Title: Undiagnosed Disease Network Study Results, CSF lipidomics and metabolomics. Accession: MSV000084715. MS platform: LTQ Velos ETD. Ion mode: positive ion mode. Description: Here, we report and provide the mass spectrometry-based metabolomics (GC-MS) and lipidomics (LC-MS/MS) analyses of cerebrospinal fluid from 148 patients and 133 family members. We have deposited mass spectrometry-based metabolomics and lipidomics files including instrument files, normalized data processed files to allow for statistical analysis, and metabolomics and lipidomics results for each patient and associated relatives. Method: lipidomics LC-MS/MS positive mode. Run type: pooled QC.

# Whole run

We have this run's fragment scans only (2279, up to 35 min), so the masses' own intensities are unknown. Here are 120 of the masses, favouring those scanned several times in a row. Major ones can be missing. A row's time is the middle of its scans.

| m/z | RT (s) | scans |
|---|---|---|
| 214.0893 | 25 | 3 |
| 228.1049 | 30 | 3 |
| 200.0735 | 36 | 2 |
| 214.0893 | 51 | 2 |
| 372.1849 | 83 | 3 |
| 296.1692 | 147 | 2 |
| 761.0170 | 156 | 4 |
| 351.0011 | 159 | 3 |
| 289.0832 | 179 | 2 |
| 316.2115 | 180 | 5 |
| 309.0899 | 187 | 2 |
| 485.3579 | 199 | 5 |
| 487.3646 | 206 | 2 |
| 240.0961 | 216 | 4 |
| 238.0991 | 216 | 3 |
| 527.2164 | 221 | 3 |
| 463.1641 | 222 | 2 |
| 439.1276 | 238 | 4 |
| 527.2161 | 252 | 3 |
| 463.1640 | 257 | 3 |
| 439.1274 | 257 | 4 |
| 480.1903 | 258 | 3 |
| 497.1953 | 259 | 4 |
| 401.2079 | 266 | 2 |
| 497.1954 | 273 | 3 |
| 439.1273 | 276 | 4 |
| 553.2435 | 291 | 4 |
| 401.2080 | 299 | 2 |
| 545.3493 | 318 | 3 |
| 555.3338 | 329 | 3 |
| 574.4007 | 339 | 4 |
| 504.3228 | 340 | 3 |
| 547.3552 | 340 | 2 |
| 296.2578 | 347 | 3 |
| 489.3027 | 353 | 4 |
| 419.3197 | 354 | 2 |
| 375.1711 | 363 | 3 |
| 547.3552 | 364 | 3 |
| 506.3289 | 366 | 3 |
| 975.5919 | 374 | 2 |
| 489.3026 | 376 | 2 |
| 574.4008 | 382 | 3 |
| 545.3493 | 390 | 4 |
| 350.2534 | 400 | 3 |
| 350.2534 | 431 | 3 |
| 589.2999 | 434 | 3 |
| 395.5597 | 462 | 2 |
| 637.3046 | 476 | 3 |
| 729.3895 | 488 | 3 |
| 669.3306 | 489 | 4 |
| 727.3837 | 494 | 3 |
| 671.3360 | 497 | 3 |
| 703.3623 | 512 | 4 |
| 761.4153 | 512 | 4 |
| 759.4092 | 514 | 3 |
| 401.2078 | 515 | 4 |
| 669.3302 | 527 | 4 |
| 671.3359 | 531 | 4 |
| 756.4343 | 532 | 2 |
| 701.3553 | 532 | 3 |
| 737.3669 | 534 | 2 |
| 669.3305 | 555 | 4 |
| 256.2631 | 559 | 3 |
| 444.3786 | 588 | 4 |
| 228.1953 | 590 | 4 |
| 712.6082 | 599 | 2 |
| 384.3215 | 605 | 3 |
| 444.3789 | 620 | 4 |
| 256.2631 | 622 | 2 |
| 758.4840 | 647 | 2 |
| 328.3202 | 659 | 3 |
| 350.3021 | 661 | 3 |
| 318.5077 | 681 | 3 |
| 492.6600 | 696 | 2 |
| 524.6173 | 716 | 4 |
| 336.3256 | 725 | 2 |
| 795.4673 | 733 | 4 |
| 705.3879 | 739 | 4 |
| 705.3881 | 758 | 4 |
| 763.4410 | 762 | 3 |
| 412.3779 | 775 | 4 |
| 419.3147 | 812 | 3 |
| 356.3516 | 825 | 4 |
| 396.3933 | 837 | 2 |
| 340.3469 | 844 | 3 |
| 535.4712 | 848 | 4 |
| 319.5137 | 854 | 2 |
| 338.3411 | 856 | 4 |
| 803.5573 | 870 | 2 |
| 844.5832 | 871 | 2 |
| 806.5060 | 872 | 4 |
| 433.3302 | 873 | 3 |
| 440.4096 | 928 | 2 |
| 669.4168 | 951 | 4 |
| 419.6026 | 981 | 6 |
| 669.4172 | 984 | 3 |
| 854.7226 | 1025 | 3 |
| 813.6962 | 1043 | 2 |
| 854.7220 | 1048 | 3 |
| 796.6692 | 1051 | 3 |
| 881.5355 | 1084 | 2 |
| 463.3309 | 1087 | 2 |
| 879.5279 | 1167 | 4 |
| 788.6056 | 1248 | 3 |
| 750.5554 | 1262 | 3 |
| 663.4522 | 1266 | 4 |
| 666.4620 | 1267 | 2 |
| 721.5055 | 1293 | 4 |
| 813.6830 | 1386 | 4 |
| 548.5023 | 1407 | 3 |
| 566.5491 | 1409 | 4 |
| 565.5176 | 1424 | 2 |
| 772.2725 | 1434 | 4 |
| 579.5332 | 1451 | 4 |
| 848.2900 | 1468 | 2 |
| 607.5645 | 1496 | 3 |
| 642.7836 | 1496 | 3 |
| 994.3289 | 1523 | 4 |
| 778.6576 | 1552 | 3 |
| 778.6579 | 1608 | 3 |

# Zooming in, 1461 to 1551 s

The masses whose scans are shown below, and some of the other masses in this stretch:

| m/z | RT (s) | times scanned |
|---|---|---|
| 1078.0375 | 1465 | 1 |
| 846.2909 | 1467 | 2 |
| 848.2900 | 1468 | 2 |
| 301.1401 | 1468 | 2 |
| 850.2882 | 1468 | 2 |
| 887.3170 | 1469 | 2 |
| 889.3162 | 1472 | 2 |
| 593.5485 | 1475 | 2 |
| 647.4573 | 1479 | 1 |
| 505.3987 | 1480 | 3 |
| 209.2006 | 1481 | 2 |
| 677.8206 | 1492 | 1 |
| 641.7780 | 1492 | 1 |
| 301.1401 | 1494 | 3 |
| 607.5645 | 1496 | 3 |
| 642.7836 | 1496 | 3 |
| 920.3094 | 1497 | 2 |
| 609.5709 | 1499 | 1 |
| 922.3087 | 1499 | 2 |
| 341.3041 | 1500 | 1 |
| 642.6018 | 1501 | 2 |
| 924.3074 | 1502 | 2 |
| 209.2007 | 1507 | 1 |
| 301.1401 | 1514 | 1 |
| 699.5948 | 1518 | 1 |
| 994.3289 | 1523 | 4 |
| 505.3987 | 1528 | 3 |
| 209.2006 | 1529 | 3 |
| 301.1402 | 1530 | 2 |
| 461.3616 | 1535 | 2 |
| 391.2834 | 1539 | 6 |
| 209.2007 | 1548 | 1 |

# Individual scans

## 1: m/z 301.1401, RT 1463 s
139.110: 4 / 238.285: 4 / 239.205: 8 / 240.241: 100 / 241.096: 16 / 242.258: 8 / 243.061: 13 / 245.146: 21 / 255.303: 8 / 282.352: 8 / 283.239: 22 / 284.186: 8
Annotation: Ion formula probably C16H22NaO4+. This ion alone may not settle the call.

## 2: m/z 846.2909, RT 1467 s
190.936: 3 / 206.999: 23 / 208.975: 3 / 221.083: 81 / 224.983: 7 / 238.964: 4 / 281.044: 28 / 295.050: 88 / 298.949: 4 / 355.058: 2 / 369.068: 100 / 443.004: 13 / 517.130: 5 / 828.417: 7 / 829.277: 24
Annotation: Reads as siloxane background ion. This scan alone may not settle the call.

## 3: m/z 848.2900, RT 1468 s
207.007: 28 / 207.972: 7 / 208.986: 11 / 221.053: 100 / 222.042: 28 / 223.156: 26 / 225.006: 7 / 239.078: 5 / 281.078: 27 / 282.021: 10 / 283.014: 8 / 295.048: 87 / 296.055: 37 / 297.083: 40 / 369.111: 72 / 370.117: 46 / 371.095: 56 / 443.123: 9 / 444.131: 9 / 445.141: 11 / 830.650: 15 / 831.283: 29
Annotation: Reads as siloxane background ion. This scan alone may not settle the call.

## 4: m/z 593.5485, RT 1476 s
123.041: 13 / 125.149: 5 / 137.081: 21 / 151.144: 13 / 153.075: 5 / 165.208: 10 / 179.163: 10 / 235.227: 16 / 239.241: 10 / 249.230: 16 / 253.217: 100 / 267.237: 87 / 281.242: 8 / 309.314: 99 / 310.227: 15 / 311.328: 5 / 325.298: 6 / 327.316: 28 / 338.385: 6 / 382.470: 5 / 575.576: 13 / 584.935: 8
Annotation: Ion formula probably C38H73O4+. This scan alone may not settle the call.

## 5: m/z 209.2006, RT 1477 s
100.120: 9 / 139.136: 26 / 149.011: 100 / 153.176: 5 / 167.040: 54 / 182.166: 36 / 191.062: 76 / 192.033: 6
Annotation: Ion formula probably C13H25N2+. This scan alone may not settle the call. Some main peaks are unassigned, so the spectrum may be mixed.

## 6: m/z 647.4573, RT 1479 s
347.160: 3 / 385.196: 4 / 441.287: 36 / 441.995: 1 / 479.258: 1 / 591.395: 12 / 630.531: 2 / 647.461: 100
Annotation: Ion formula C42H64O3P+; adduct and structure open. This scan alone may not settle the call.

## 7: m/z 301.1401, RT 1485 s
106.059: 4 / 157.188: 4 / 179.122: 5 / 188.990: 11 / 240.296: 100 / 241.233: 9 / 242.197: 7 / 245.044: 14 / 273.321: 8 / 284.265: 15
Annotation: Ion formula C16H22NaO4+; adduct and structure open. This ion alone may not settle the call.

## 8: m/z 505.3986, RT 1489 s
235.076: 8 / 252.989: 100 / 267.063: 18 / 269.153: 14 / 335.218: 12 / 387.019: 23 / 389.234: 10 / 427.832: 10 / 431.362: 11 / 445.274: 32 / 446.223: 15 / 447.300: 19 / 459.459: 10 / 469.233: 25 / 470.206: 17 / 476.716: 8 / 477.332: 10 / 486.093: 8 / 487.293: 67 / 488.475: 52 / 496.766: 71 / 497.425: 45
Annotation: Ion formula probably C30H53N2O4+. This scan alone may not settle the call. Some main peaks are unassigned, so the spectrum may be mixed.

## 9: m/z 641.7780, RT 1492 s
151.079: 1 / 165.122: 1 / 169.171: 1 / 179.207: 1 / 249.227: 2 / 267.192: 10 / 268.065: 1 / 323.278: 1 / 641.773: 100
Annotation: Low-mass fragments fit 169.171 C10H21N2+, 165.122 C6H17N2O3+.

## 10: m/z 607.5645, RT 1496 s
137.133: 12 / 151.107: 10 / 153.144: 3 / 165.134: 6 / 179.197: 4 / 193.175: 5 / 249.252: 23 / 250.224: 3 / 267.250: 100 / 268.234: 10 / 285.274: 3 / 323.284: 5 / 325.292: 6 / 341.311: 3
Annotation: Ion formula probably C39H75O4+. This scan alone may not settle the call.

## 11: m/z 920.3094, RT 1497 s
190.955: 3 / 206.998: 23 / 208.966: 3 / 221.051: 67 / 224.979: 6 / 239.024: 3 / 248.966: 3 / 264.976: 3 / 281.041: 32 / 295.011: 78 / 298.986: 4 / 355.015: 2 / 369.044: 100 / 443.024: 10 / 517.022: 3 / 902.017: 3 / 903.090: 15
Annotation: Reads as siloxane background ion. This scan alone may not settle the call.

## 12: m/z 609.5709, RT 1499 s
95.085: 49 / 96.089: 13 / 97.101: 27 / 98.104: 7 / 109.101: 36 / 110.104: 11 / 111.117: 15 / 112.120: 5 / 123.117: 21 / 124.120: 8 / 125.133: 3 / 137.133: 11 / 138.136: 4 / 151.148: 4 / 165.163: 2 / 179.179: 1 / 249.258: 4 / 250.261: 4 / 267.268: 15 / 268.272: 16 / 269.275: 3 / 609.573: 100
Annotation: Low-mass fragments fit 125.133 C9H17+, 111.117 C8H15+, 97.101 C7H13+.

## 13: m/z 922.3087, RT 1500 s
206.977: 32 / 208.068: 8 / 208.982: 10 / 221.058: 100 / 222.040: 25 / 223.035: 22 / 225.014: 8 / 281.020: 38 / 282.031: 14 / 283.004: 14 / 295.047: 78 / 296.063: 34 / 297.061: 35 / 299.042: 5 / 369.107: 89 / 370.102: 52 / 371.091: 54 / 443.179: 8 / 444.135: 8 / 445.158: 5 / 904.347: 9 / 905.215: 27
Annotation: Reads as siloxane background ion. This scan alone may not settle the call.

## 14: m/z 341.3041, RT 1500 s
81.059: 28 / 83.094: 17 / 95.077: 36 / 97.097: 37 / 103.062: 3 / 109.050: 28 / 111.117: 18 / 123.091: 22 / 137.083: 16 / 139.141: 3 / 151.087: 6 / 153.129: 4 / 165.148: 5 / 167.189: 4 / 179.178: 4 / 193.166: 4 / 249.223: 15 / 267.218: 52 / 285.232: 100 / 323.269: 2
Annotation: Ion formula probably C21H41O3+. This scan alone may not settle the call. Some main peaks are unassigned, so the spectrum may be mixed.

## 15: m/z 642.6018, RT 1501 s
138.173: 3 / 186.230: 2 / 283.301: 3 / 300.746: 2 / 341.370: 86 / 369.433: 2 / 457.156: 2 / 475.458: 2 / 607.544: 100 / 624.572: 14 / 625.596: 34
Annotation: Ion formula probably C39H80NO5+.

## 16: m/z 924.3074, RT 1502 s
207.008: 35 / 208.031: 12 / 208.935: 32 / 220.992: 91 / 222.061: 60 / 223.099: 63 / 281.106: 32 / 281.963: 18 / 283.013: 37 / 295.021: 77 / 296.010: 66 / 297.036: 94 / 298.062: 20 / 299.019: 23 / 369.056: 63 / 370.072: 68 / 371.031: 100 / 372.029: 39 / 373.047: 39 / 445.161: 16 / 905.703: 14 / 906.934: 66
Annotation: Reads as siloxane background ion. This scan alone may not settle the call.

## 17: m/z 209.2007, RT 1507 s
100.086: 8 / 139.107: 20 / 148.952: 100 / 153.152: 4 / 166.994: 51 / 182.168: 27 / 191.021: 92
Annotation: Ion formula C13H25N2+; adduct and structure open. This scan alone may not settle the call. Some main peaks are unassigned, so the spectrum may be mixed.

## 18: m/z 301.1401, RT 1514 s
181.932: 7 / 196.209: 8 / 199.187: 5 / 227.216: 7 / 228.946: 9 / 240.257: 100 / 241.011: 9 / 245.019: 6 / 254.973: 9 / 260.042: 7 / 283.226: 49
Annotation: Ion formula C16H22NaO4+; adduct and structure open. This ion alone may not settle the call.

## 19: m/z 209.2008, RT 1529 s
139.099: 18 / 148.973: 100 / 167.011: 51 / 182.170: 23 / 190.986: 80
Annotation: Ion formula C13H25N2+; adduct and structure open. This scan alone may not settle the call. Some main peaks are unassigned, so the spectrum may be mixed.

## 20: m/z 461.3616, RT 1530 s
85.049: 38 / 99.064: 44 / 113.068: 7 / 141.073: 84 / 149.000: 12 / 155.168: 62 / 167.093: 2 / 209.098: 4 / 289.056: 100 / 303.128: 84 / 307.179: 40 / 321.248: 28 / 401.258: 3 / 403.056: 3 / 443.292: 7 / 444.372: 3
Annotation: Ion formula C29H49O4+; adduct and structure open. This scan alone may not settle the call. Some main peaks are unassigned, so the spectrum may be mixed.

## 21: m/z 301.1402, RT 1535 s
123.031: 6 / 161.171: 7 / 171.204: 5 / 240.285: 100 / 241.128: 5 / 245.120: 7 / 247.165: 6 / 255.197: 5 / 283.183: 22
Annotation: Ion formula C16H22NaO4+; adduct and structure open. This ion alone may not settle the call.

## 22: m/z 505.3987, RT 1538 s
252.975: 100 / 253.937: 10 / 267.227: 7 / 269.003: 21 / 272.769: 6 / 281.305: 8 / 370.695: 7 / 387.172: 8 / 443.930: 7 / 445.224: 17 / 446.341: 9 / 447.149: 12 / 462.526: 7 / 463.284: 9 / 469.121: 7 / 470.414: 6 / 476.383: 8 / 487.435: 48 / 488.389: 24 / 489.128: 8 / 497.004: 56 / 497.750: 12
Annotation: Ion formula probably C30H53N2O4+. This scan alone may not settle the call. Some main peaks are unassigned, so the spectrum may be mixed.

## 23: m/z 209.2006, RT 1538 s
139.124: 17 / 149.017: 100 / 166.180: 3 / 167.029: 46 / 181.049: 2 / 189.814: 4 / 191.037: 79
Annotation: Ion formula C13H25N2+; adduct and structure open. This scan alone may not settle the call. Some main peaks are unassigned, so the spectrum may be mixed.

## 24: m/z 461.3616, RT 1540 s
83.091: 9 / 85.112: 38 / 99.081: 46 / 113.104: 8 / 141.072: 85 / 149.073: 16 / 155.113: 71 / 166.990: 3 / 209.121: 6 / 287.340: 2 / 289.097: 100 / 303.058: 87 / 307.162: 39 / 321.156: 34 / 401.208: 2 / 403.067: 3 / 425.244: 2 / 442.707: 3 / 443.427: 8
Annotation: Ion formula C29H49O4+; adduct and structure open. This scan alone may not settle the call. Some main peaks are unassigned, so the spectrum may be mixed.

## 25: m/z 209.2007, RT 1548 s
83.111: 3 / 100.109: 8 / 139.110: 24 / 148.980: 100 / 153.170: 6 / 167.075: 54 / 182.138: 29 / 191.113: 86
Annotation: Ion formula C13H25N2+; adduct and structure open. This scan alone may not settle the call. Some main peaks are unassigned, so the spectrum may be mixed.

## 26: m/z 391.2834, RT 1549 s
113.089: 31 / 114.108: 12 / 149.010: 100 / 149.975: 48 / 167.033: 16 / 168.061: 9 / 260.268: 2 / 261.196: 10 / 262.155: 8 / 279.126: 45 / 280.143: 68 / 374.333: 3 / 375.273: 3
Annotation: Ion formula C24H39O4+; adduct and structure open. This scan alone may not settle the call. Some main peaks are unassigned, so the spectrum may be mixed.

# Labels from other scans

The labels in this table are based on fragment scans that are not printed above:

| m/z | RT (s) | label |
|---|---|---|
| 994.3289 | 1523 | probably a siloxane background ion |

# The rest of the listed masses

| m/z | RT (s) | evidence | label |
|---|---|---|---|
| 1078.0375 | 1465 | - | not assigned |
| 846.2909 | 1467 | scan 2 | probably a siloxane background ion |
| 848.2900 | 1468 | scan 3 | probably a siloxane background ion |
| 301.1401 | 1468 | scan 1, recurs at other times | tentatively C16H22NaO4+ (perhaps background, or a peak's tail) |
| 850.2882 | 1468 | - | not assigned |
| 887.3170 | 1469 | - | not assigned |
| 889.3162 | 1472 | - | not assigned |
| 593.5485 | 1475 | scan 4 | tentatively C38H73O4+ |
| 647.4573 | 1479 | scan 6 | probably C42H64O3P+ |
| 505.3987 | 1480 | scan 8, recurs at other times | tentatively C30H53N2O4+ (the spectrum may be mixed) (perhaps background, or a peak's tail) |
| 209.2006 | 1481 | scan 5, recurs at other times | tentatively C13H25N2+ (the spectrum may be mixed) (perhaps background, or a peak's tail) |
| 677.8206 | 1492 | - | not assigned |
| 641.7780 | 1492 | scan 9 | not assigned |
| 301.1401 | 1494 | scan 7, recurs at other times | probably C16H22NaO4+ (perhaps background, or a peak's tail) |
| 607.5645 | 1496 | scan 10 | tentatively C39H75O4+ |
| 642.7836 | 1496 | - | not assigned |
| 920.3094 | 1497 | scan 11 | probably a siloxane background ion |
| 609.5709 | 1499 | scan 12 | not assigned |
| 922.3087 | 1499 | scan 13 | probably a siloxane background ion |
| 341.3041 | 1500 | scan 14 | tentatively C21H41O3+ (the spectrum may be mixed) |
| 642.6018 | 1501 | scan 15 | tentatively C39H80NO5+ |
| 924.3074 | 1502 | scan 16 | probably a siloxane background ion |
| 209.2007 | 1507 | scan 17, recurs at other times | probably C13H25N2+ (the spectrum may be mixed) (perhaps background, or a peak's tail) |
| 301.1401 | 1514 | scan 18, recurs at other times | probably C16H22NaO4+ (perhaps background, or a peak's tail) |
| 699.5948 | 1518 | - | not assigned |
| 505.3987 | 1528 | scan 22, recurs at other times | tentatively C30H53N2O4+ (the spectrum may be mixed) (perhaps background, or a peak's tail) |
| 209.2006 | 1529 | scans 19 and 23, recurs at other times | probably C13H25N2+ (the spectrum may be mixed) (perhaps background, or a peak's tail) |
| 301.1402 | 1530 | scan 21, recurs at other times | probably C16H22NaO4+ (perhaps background, or a peak's tail) |
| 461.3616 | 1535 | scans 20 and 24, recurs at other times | probably C29H49O4+ (the spectrum may be mixed) (perhaps background, or a peak's tail) |
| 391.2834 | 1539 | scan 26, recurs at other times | probably C24H39O4+ (the spectrum may be mixed) (perhaps background, or a peak's tail) |
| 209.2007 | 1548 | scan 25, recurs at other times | probably C13H25N2+ (the spectrum may be mixed) (perhaps background, or a peak's tail) |